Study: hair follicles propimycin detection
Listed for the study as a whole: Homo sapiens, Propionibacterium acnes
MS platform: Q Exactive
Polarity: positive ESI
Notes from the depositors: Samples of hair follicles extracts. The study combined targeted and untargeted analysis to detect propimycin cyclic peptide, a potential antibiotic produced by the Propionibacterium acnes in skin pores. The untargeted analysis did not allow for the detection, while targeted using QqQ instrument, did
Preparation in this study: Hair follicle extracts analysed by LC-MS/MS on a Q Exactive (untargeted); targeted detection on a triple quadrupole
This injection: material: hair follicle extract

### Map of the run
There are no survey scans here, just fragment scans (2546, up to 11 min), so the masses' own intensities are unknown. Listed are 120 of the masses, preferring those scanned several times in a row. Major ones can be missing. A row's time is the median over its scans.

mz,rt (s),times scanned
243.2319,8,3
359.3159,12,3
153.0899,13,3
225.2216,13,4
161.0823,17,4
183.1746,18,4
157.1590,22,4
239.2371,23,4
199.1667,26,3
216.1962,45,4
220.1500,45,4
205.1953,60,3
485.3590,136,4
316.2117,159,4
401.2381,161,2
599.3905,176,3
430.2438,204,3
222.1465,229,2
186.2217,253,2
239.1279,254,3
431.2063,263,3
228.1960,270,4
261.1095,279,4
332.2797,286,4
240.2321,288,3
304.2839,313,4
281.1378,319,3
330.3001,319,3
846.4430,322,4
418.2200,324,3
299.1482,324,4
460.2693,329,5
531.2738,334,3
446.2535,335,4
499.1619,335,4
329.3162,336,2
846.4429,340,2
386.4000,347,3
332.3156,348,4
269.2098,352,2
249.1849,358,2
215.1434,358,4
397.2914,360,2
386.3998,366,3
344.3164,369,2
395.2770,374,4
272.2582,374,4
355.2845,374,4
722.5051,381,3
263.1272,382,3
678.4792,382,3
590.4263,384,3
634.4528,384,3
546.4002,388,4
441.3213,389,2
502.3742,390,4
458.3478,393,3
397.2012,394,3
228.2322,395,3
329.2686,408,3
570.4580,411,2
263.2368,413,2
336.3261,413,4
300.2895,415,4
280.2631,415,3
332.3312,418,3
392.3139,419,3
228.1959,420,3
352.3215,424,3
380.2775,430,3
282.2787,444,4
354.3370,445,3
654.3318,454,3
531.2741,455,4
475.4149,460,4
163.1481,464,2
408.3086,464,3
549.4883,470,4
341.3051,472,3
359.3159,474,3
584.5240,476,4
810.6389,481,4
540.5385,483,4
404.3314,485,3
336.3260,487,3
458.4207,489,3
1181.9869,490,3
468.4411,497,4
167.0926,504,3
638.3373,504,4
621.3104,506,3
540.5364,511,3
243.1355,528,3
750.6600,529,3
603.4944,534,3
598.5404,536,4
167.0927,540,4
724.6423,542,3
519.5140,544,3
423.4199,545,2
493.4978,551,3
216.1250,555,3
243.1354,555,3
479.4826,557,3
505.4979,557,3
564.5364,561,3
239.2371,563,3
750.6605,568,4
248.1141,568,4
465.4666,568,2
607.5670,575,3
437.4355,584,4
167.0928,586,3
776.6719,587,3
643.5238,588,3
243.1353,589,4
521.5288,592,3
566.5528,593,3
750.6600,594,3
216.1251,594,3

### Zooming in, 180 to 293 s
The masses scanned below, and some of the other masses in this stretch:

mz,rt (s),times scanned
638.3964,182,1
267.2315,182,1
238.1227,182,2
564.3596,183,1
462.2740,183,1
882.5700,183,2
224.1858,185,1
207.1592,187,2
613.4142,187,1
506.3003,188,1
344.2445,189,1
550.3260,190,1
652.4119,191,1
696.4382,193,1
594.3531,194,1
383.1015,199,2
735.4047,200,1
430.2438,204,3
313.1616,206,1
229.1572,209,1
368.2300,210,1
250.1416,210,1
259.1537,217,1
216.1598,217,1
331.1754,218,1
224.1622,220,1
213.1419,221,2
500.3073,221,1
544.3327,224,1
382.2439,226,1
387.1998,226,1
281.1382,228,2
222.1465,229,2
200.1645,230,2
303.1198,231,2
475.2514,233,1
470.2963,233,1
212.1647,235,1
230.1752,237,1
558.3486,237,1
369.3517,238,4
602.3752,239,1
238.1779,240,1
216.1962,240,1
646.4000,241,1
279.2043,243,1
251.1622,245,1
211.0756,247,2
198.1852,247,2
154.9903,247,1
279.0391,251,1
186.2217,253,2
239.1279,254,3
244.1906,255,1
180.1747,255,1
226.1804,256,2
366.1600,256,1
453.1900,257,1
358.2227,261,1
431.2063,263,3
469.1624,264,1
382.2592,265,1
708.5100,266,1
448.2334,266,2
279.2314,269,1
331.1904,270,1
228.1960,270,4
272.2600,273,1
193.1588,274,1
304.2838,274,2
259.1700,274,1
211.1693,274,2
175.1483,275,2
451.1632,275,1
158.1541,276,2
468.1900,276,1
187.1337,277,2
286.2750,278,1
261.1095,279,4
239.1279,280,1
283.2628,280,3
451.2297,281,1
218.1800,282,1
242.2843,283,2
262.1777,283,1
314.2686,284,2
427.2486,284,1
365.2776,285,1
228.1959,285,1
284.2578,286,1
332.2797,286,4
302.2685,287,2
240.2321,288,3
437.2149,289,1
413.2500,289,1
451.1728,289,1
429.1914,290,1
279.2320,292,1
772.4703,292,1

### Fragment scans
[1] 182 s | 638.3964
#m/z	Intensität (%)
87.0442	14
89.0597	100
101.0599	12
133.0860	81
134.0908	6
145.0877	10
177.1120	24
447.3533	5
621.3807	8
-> C27H60NO15+; most likely C27H56O15 as [M+NH4]+. No structure assigned.
Annotated peaks:
87.0442: C4H7O2+
89.0597: C4H9O2+
101.0599: C5H9O2+
133.0860: C6H13O3+
177.1120: C8H17O4+
Ranked candidates for C27H56O15 [M+NH4]+:
OCCOCCOCCOCCOCCOCCOCCOCCOCCOCCOCCOCOCCOCCO: 0.11
OCCOCCOCCOCCOCCOCCOCC(O)COCCOCCOCCOCCOCCOCCO (in silico): 0.10
other: 0.79

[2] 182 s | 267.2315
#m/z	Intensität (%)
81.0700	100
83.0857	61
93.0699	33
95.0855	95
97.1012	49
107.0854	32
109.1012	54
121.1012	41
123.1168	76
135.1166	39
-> Ion formula C17H31O2+; adduct and structure open.
Annotated peaks:
81.0700: C6H9+ (loss of C11H22O2)
83.0857: C6H11+ (loss of C11H20O2)
93.0699: C7H9+ (loss of C10H22O2)
95.0855: C7H11+ (loss of C10H20O2)
97.1012: C7H13+ (loss of C10H18O2)
107.0854: C8H11+ (loss of C9H20O2)
109.1012: C8H13+ (loss of C9H18O2)

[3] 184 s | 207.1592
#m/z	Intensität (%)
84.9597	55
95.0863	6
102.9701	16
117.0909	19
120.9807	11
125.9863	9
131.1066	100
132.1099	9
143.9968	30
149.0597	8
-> C10H23O4+; most likely C10H22O4 as [M+H]+. No structure assigned. Likely class: Organooxygen compounds.
Annotated peaks:
95.0863: C7H11+
117.0909: C6H13O2+ (loss of C4H10O2)
131.1066: C7H15O2+ (loss of C3H8O2)
Ranked candidates for C10H22O4 [M+H]+:
COCC(C)OCC(C)OCC(C)O: 0.10
3-[3-(3-methoxypropoxy)propoxy]propan-1-ol, COCCCOCCCOCCCO: 0.09
other: 0.81

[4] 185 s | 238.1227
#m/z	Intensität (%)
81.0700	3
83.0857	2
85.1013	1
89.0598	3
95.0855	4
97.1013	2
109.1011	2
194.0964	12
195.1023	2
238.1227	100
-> Ion formula probably C16H16NO+.
Annotated peaks:
81.0700: C6H9+ (loss of C10H7NO)
83.0857: C6H11+ (loss of C10H5NO)
95.0855: C7H11+ (loss of C9H5NO)
194.0964: C14H12N+ (loss of C2H4O)
238.1227: C16H16NO+ precursor

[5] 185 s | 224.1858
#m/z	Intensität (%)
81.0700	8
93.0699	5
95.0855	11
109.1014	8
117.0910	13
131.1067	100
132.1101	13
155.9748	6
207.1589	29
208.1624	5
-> Appears at about the same time as scan 3, and together they fit one molecule, C10H22O4, as [M+H]+ there and [M+NH4]+ here. So this ion is probably C10H26NO4+.
Annotated peaks:
81.0700: C6H9+
93.0699: C7H9+
95.0855: C7H11+
109.1014: C8H13+
117.0910: C6H13O2+
131.1067: C7H15O2+
207.1589: C10H23O4+ (loss of NH3)
Ranked candidates for C10H22O4 [M+NH4]+:
COCC(C)OCC(C)OCC(C)O: 0.14
3-[3-(3-methoxypropoxy)propoxy]propan-1-ol, COCCCOCCCOCCCO: 0.05
other: 0.81

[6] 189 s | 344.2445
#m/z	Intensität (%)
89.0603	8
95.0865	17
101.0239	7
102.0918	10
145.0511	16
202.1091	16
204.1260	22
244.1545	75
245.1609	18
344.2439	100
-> C18H34NO5+; most likely C18H33NO5 as [M+H]+. No structure assigned. Likely class: Fatty Acyls.
Annotated peaks:
95.0865: C7H11+
101.0239: C4H5O3+
102.0918: C5H12NO+
244.1545: C12H22NO4+ (loss of C6H12O)
344.2439: C18H34NO5+ precursor
Ranked candidates for C18H33NO5 [M+H]+:
CC(C)OC(=O)CCC(=O)OCCN1C(C)(C)CC(O)CC1(C)C (in silico): 0.08
COC(C)C(=O)CCC(=O)OCCN1C(C)(C)CC(O)CC1(C)C: 0.06
CCCOC(=O)CCC(=O)OCCN1C(C)(C)CC(O)CC1(C)C (in silico): 0.04
other: 0.82

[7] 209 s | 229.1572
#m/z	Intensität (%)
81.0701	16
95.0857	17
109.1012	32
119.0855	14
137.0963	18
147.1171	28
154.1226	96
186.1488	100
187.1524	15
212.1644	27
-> Fragments with one fitting formula: 147.1171 C11H15+, 137.0963 C9H13O+, 119.0855 C9H11+, 109.1012 C8H13+, 95.0857 C7H11+, 81.0701 C6H9+.

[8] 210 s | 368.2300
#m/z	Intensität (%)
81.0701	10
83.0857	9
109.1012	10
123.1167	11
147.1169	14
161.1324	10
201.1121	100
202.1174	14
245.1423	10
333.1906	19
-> Fragments with one fitting formula: 161.1324 C12H17+, 147.1169 C11H15+, 109.1012 C8H13+, 83.0857 C6H11+, 81.0701 C6H9+.

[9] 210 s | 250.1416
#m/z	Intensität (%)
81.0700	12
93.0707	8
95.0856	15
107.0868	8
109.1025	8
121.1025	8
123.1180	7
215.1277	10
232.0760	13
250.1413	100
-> Fragments with one fitting formula: 95.0856 C7H11+, 93.0707 C7H9+, 81.0700 C6H9+.

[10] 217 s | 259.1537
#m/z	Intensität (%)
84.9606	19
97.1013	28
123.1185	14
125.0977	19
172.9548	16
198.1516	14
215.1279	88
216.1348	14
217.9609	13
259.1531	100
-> Ion formula probably C13H23O5+.
Annotated peaks:
97.1013: C7H13+ (loss of C6H10O5)
215.1279: C11H19O4+ (loss of C2H4O)
259.1531: C13H23O5+ precursor
Ranked candidates for C13H22O5 [M+H]+:
C=COC(=O)CCCCCCCC(=O)OCCO (in silico): 0.11
other: 0.89

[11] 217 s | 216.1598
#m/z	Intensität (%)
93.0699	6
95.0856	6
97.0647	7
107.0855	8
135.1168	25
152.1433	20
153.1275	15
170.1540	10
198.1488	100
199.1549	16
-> C11H22NO3+; most likely C11H21NO3 as [M+H]+. No structure assigned.
Annotated peaks:
93.0699: C7H9+
95.0856: C7H11+ (loss of C4H11NO3)
97.0647: C6H9O+ (loss of C5H13NO2)
107.0855: C8H11+
152.1433: C10H18N+ (loss of CH2O2 + H2O)
153.1275: C10H17O+ (loss of CH5NO2)
170.1540: C10H20NO+ (loss of CH2O2)
198.1488: C11H20NO2+ (loss of H2O)
Ranked candidates for C11H21NO3 [M+H]+:
11-amino-11-oxoundecanoic acid, NC(=O)CCCCCCCCCC(=O)O (in silico): 0.19
11-amino-2-oxoundecanoic acid, NCCCCCCCCCC(=O)C(=O)O: 0.03
other: 0.78

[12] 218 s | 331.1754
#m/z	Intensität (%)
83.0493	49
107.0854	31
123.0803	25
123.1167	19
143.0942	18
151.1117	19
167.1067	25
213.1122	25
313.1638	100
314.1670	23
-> Ion formula C16H27O7+; adduct and structure open.
Annotated peaks:
83.0493: C5H7O+
107.0854: C8H11+
123.0803: C8H11O+
151.1117: C10H15O+ (loss of C6H12O6)
167.1067: C10H15O2+ (loss of C6H12O5)
213.1122: C11H17O4+ (loss of C5H10O3)
313.1638: C16H25O6+ (loss of H2O)

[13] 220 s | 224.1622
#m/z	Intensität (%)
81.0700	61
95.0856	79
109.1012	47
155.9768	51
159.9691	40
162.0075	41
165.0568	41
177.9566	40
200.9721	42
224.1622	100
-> No confident match or formula.

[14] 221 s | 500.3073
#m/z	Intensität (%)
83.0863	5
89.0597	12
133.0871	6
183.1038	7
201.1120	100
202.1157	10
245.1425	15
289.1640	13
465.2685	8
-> C22H46NO11+; most likely C22H42O11 as [M+NH4]+. No structure assigned.
Annotated peaks:
83.0863: C6H11+
89.0597: C4H9O2+
201.1120: C10H17O4+
245.1425: C15H19NO2+•
465.2685: C22H41O10+ (loss of H2O + NH3)

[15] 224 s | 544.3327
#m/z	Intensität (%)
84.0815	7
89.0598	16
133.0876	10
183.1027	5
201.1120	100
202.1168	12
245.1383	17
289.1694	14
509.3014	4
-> [M+NH4]+ of C24H46O12; best candidate, uncertain: O=C(CCCCCCC(=O)OCCOCCOCCOCCO)OCCOCCOCCOCCO.
Annotated peaks:
89.0598: C4H9O2+
201.1120: C10H17O4+
245.1383: C12H21O5+
Ranked candidates for C24H46O12 [M+NH4]+:
O=C(CCCCCCC(=O)OCCOCCOCCOCCO)OCCOCCOCCOCCO: 0.59
other: 0.41

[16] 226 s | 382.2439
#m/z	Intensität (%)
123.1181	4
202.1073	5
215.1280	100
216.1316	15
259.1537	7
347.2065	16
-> C17H36NO8+; most likely C17H32O8 as [M+NH4]+. No structure assigned. Some main peaks are unassigned, so the spectrum may be mixed.

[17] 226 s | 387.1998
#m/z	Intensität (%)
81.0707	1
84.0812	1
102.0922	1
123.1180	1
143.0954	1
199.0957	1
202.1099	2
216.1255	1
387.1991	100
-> Elutes with scan 16, and together they fit one molecule, C17H32O8, as [M+NH4]+ there and [M+Na]+ here. Without that clue: Fragments with one fitting formula: 102.0922 C5H12NO+, 84.0812 C5H10N+, 81.0707 C6H9+.

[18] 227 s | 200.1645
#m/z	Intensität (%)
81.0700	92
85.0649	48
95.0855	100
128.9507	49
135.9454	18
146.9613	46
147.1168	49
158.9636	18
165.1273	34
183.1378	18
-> Ion formula C11H22NO2+; adduct and structure open.
Annotated peaks:
81.0700: C6H9+ (loss of C5H13NO2)
85.0649: C5H9O+ (loss of C6H13NO)
95.0855: C7H11+ (loss of C4H11NO2)
147.1168: C11H15+ (loss of 2 H2O + NH3)
165.1273: C11H17O+ (loss of H2O + NH3)
183.1378: C11H19O2+ (loss of NH3)

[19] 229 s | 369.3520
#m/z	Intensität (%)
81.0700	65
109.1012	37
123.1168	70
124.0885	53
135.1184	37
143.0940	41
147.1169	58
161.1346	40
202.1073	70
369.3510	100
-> Fragments with one fitting formula: 147.1169 C11H15+, 109.1012 C8H13+, 81.0700 C6H9+.

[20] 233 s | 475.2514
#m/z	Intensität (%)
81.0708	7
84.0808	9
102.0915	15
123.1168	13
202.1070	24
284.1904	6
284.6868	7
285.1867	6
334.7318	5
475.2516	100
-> Fragments with one fitting formula: 102.0915 C5H12NO+, 84.0808 C5H10N+, 81.0708 C6H9+.

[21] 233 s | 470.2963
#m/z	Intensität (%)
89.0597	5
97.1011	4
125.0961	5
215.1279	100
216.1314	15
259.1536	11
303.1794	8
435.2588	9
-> C21H44NO10+; most likely C21H40O10 as [M+NH4]+. No structure assigned.
Annotated peaks:
89.0597: C4H9O2+
97.1011: C7H13+
125.0961: C8H13O+
215.1279: C11H19O4+
435.2588: C21H39O9+ (loss of H2O + NH3)
Ranked candidates for C21H40O10 [M+NH4]+:
O=C(O)CCCCCCCC(=O)OCCOCCOCCOCCOCCOCCO (in silico): 0.21
other: 0.79

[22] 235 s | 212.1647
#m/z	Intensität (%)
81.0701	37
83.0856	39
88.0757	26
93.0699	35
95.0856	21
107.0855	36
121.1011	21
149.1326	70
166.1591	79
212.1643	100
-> Ion formula C12H22NO2+; adduct and structure open.
Annotated peaks:
81.0701: C6H9+ (loss of C6H13NO2)
83.0856: C6H11+ (loss of C6H11NO2)
88.0757: C4H10NO+ (loss of C8H12O)
93.0699: C7H9+ (loss of C5H13NO2)
95.0856: C7H11+ (loss of C5H11NO2)
107.0855: C8H11+ (loss of C4H11NO2)
149.1326: C11H17+ (loss of CH5NO2)
166.1591: C11H20N+ (loss of CH2O2)
212.1643: C12H22NO2+ precursor

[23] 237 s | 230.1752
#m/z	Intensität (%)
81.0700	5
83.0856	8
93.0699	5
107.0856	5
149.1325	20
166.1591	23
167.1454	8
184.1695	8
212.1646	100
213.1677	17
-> C12H24NO3+; most likely C12H23NO3 as [M+H]+. No structure assigned.
Annotated peaks:
81.0700: C6H9+ (loss of C6H15NO3)
83.0856: C6H11+ (loss of C6H13NO3)
93.0699: C7H9+
107.0856: C8H11+
149.1325: C11H17+
166.1591: C11H20N+ (loss of CH2O2 + H2O)
184.1695: C11H22NO+ (loss of CH2O2)
212.1646: C12H22NO2+ (loss of H2O)
Ranked candidates for C12H23NO3 [M+H]+:
12-amino-12-oxododecanoic acid, NC(=O)CCCCCCCCCCC(=O)O (in silico): 0.21
other: 0.79

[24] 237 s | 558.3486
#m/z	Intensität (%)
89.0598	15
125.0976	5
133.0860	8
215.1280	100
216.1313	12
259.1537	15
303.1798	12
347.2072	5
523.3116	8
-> C25H52NO12+; most likely C25H48O12 as [M+NH4]+. No structure assigned.
Annotated peaks:
89.0598: C4H9O2+
133.0860: C6H13O3+
215.1280: C11H19O4+
259.1537: C13H23O5+
303.1798: C15H27O6+
523.3116: C25H47O11+ (loss of H2O + NH3)
Ranked candidates for C25H48O12 [M+NH4]+:
O=C(O)CCCCCCCC(=O)OCCOCCOCCOCCOCCOCCOCCOCCO (in silico): 0.13
O=C(CCCCCCCC(=O)OCCOCCOCCOCCO)OCCOCCOCCOCCO (in silico): 0.09
other: 0.78

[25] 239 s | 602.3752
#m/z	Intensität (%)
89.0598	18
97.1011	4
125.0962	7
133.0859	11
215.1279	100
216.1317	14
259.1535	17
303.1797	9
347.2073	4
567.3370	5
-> C27H56NO13+; most likely C27H52O13 as [M+NH4]+. No structure assigned.
Annotated peaks:
89.0598: C4H9O2+
97.1011: C7H13+
125.0962: C8H13O+
133.0859: C6H13O3+
215.1279: C11H19O4+
259.1535: C13H23O5+
303.1797: C15H27O6+
567.3370: C27H51O12+ (loss of H2O + NH3)
Ranked candidates for C27H52O13 [M+NH4]+:
O=C(O)CCCCCCCC(=O)OCCOCCOCCOCCOCCOCCOCCOCCOCCO (in silico): 0.15
O=C(CCCCCCCC(=O)OCCOCCOCCOCCOCCO)OCCOCCOCCOCCO (in silico): 0.07
other: 0.78

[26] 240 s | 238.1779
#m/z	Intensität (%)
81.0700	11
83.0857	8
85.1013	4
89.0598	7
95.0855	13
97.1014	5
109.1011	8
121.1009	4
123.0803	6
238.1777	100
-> Ion formula C12H25NNaO2+; adduct and structure open. This ion alone may not settle the call.
Annotated peaks:
81.0700: C6H9+
83.0857: C6H11+ (loss of C6H14NNaO2)
85.1013: C6H13+ (loss of C6H12NNaO2)
95.0855: C7H11+
97.1014: C7H13+ (loss of C5H12NNaO2)
109.1011: C8H13+
123.0803: C8H11O+
238.1777: C12H25NNaO2+ precursor

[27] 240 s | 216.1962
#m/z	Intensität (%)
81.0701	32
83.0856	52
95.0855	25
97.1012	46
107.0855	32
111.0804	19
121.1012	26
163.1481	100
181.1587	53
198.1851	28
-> Ion formula C12H26NO2+; adduct and structure open.
Annotated peaks:
81.0701: C6H9+
83.0856: C6H11+ (loss of C6H15NO2)
95.0855: C7H11+
97.1012: C7H13+ (loss of C5H13NO2)
107.0855: C8H11+
111.0804: C7H11O+
163.1481: C12H19+ (loss of 2 H2O + NH3)
181.1587: C12H21O+ (loss of H2O + NH3)
198.1851: C12H24NO+ (loss of H2O)

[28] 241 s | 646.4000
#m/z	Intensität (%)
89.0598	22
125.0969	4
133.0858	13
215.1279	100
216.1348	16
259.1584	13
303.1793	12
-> C29H60NO14+; most likely C29H56O14 as [M+NH4]+. No structure assigned.
Annotated peaks:
89.0598: C4H9O2+
125.0969: C8H13O+
133.0858: C6H13O3+
215.1279: C11H19O4+
303.1793: C15H27O6+
Ranked candidates for C29H56O14 [M+NH4]+:
O=C(O)CCCCCCCC(=O)OCCOCCOCCOCCOCCOCCOCCOCCOCCOCCO (in silico): 0.16
other: 0.84

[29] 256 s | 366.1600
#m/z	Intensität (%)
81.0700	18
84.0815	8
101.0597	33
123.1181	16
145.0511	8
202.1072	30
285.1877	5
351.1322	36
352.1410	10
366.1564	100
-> Fragments with one fitting formula: 84.0815 C5H10N+, 81.0700 C6H9+.

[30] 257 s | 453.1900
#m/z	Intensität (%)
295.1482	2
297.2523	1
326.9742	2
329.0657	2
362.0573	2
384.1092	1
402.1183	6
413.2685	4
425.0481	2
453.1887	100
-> Ion formula C24H30NaO7+; adduct and structure open. This ion alone may not settle the call.

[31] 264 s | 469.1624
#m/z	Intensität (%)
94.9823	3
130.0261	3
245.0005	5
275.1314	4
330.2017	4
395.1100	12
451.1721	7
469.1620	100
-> Ion formula probably C24H30KO7+. This ion alone may not settle the call.

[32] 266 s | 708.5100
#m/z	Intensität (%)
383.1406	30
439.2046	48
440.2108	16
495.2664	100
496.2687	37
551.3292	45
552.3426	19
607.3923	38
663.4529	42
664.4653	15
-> Neutral losses: C2H7N to 663.4529.

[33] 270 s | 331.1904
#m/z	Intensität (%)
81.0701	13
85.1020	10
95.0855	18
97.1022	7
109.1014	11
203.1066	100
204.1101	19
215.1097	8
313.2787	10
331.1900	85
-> Ion formula C20H27O4+; adduct and structure open. This scan alone may not settle the call.
Annotated peaks:
81.0701: C6H9+
85.1020: C6H13+
95.0855: C7H11+
97.1022: C7H13+
109.1014: C8H13+
203.1066: C13H15O2+ (loss of C7H12O2)
331.1900: C20H27O4+ precursor

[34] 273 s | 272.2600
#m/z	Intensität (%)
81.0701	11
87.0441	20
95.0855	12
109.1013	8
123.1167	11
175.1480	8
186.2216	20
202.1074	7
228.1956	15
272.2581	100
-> Fragments with one fitting formula: 87.0441 C4H7O2+.

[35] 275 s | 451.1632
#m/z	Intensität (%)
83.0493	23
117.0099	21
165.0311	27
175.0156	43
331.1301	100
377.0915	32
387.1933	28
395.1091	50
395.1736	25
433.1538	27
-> Ion formula probably C19H33O8P2+.

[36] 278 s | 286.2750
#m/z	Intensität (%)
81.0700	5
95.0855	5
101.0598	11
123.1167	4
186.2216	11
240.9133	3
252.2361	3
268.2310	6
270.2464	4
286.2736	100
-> Ion formula probably C17H36NO2+.
Annotated peaks:
81.0700: C6H9+
95.0855: C7H11+
101.0598: C5H9O2+ (loss of C12H27N)
186.2216: C12H28N+ (loss of C5H8O2)
286.2736: C17H36NO2+ precursor

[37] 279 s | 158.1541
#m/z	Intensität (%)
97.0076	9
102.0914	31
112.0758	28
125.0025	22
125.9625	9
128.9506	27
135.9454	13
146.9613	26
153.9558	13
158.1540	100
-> Ion formula probably C9H20NO+.

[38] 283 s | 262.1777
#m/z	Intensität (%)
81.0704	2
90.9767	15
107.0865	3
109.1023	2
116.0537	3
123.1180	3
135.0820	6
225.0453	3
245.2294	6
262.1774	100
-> Fragments with one fitting formula: 107.0865 C8H11+, 81.0704 C6H9+.

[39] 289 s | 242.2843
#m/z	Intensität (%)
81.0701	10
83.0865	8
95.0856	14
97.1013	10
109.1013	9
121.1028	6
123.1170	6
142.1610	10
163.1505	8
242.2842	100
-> Ion formula C16H36N+; adduct and structure open. This scan alone may not settle the call.

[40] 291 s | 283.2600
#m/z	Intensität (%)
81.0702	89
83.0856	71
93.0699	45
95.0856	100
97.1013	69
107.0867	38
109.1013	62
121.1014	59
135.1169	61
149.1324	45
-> Fragments with one fitting formula: 83.0856 C6H11+, 81.0702 C6H9+.

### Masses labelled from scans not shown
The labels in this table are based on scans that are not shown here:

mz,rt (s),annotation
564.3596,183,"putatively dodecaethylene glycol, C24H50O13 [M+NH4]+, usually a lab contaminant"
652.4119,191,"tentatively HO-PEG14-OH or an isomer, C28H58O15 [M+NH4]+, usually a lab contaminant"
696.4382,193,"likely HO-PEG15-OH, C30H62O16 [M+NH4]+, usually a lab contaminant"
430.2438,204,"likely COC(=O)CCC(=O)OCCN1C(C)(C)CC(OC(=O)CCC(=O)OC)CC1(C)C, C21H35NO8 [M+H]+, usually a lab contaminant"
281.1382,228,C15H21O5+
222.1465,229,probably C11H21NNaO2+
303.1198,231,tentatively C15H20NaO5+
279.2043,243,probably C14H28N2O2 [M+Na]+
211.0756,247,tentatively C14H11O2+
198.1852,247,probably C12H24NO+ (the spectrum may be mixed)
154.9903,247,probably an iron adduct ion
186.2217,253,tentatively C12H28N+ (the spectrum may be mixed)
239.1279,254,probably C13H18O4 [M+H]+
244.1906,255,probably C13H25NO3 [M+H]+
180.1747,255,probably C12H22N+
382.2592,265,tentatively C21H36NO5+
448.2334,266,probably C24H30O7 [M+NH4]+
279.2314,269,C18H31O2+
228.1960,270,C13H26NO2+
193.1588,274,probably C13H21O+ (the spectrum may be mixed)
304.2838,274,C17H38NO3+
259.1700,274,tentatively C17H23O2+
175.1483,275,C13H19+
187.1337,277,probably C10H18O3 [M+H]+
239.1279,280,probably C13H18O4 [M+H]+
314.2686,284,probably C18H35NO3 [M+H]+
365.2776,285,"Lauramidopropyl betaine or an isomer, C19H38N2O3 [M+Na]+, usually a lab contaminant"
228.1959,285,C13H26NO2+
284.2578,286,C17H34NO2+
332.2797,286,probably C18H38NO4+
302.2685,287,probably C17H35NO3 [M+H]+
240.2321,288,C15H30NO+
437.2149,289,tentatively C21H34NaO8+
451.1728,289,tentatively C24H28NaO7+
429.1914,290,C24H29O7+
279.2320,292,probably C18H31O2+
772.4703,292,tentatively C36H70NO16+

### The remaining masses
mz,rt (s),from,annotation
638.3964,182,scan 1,"probably C27H56O15 [M+NH4]+, in a PEG-type series, so probably a contaminant"
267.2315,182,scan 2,C17H31O2+
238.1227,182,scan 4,tentatively C16H16NO+
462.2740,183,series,"probably a PEG-type polymer or detergent, one of a series 44.026 Da apart in neutral mass"
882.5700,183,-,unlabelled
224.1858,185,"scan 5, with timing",probably [M+NH4]+ of the molecule that gives 207.1592 (C10H22O4)
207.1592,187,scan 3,probably C10H22O4 [M+H]+
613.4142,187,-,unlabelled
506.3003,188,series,"probably a PEG-type polymer or detergent, one of a series 44.026 Da apart in neutral mass"
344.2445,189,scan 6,probably C18H33NO5 [M+H]+
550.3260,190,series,"probably a PEG-type polymer or detergent, one of a series 44.026 Da apart in neutral mass"
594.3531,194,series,"probably a PEG-type polymer or detergent, one of a series 44.026 Da apart in neutral mass"
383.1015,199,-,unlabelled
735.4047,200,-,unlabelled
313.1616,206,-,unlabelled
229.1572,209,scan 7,unlabelled
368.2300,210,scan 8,unlabelled
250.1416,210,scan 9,unlabelled
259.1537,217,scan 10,tentatively C13H23O5+
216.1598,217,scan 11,probably C11H21NO3 [M+H]+
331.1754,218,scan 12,C16H27O7+
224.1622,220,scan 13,unlabelled
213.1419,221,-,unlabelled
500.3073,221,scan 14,probably C22H42O11 [M+NH4]+
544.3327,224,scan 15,"tentatively O=C(CCCCCCC(=O)OCCOCCOCCOCCO)OCCOCCOCCOCCO, C24H46O12 [M+NH4]+, usually a lab contaminant"
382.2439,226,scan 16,probably C17H32O8 [M+NH4]+ (the spectrum may be mixed)
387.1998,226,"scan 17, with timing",probably [M+Na]+ of the molecule that gives 382.2439 (C17H32O8)
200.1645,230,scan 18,C11H22NO2+
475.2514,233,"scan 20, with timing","probably [M+Na]+ of the molecule that gives 470.2963 (C21H40O10), in a PEG-type series, so probably a contaminant"
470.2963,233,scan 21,"probably C21H40O10 [M+NH4]+, in a PEG-type series, so probably a contaminant"
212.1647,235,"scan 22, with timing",probably [M+H-H2O]+ of the molecule that gives 230.1752 (C12H23NO3)
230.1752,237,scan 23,probably C12H23NO3 [M+H]+
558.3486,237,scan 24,"probably C25H48O12 [M+NH4]+, in a PEG-type series, so probably a contaminant"
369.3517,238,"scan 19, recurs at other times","unlabelled (perhaps background, or a peak's tail)"
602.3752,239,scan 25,"probably C27H52O13 [M+NH4]+, in a PEG-type series, so probably a contaminant"
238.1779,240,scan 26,probably C12H25NNaO2+
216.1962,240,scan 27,C12H26NO2+
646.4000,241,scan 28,"probably C29H56O14 [M+NH4]+, in a PEG-type series, so probably a contaminant"
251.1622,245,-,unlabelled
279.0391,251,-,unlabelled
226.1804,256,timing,probably [M+H-H2O]+ of the molecule that gives 244.1906 (C13H25NO3)
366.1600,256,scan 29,unlabelled
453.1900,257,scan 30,probably C24H30NaO7+
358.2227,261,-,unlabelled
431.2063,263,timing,probably [M+H]+ of the molecule that gives 448.2334 (C24H30O7)
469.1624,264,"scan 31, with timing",probably [M+K]+ of the molecule that gives 448.2334 (C24H30O7)
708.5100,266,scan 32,unlabelled
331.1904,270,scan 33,probably C20H27O4+
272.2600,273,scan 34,unlabelled
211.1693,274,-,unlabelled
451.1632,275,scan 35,tentatively C19H33O8P2+
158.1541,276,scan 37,tentatively C9H20NO+
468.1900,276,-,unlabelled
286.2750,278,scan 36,tentatively C17H36NO2+
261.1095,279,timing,probably [M+Na]+ of the molecule that gives 239.1279 (C13H18O4)
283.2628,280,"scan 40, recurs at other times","unlabelled (perhaps background, or a peak's tail)"
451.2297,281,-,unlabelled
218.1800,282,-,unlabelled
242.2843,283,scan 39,probably C16H36N+
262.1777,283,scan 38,unlabelled
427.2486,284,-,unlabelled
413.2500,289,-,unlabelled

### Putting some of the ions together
- At 187 s, 2 masses probably come from one molecule, C10H22O4: 207.1592 [M+H]+ and 224.1858 [M+NH4]+.
- At 226 s, 2 masses probably come from one molecule, C17H32O8: 382.2439 [M+NH4]+ and 387.1998 [M+Na]+.
- At 233 s, 2 masses probably come from one molecule, C21H40O10, in a PEG-type series, so probably a contaminant: 470.2963 [M+NH4]+ and 475.2514 [M+Na]+.
- At 237 s, 2 masses probably come from one molecule, C12H23NO3: 230.1752 [M+H]+ and 212.1647 [M+H-H2O]+.
- At 255 s, 2 masses probably come from one molecule, C13H25NO3: 244.1906 [M+H]+ and 226.1804 [M+H-H2O]+.
- At 266 s, 3 masses probably come from one molecule, C24H30O7: 448.2334 [M+NH4]+, 431.2063 [M+H]+ and 469.1624 [M+K]+.
- At 280 s, 2 masses probably come from one molecule, C13H18O4: 239.1279 [M+H]+ and 261.1095 [M+Na]+.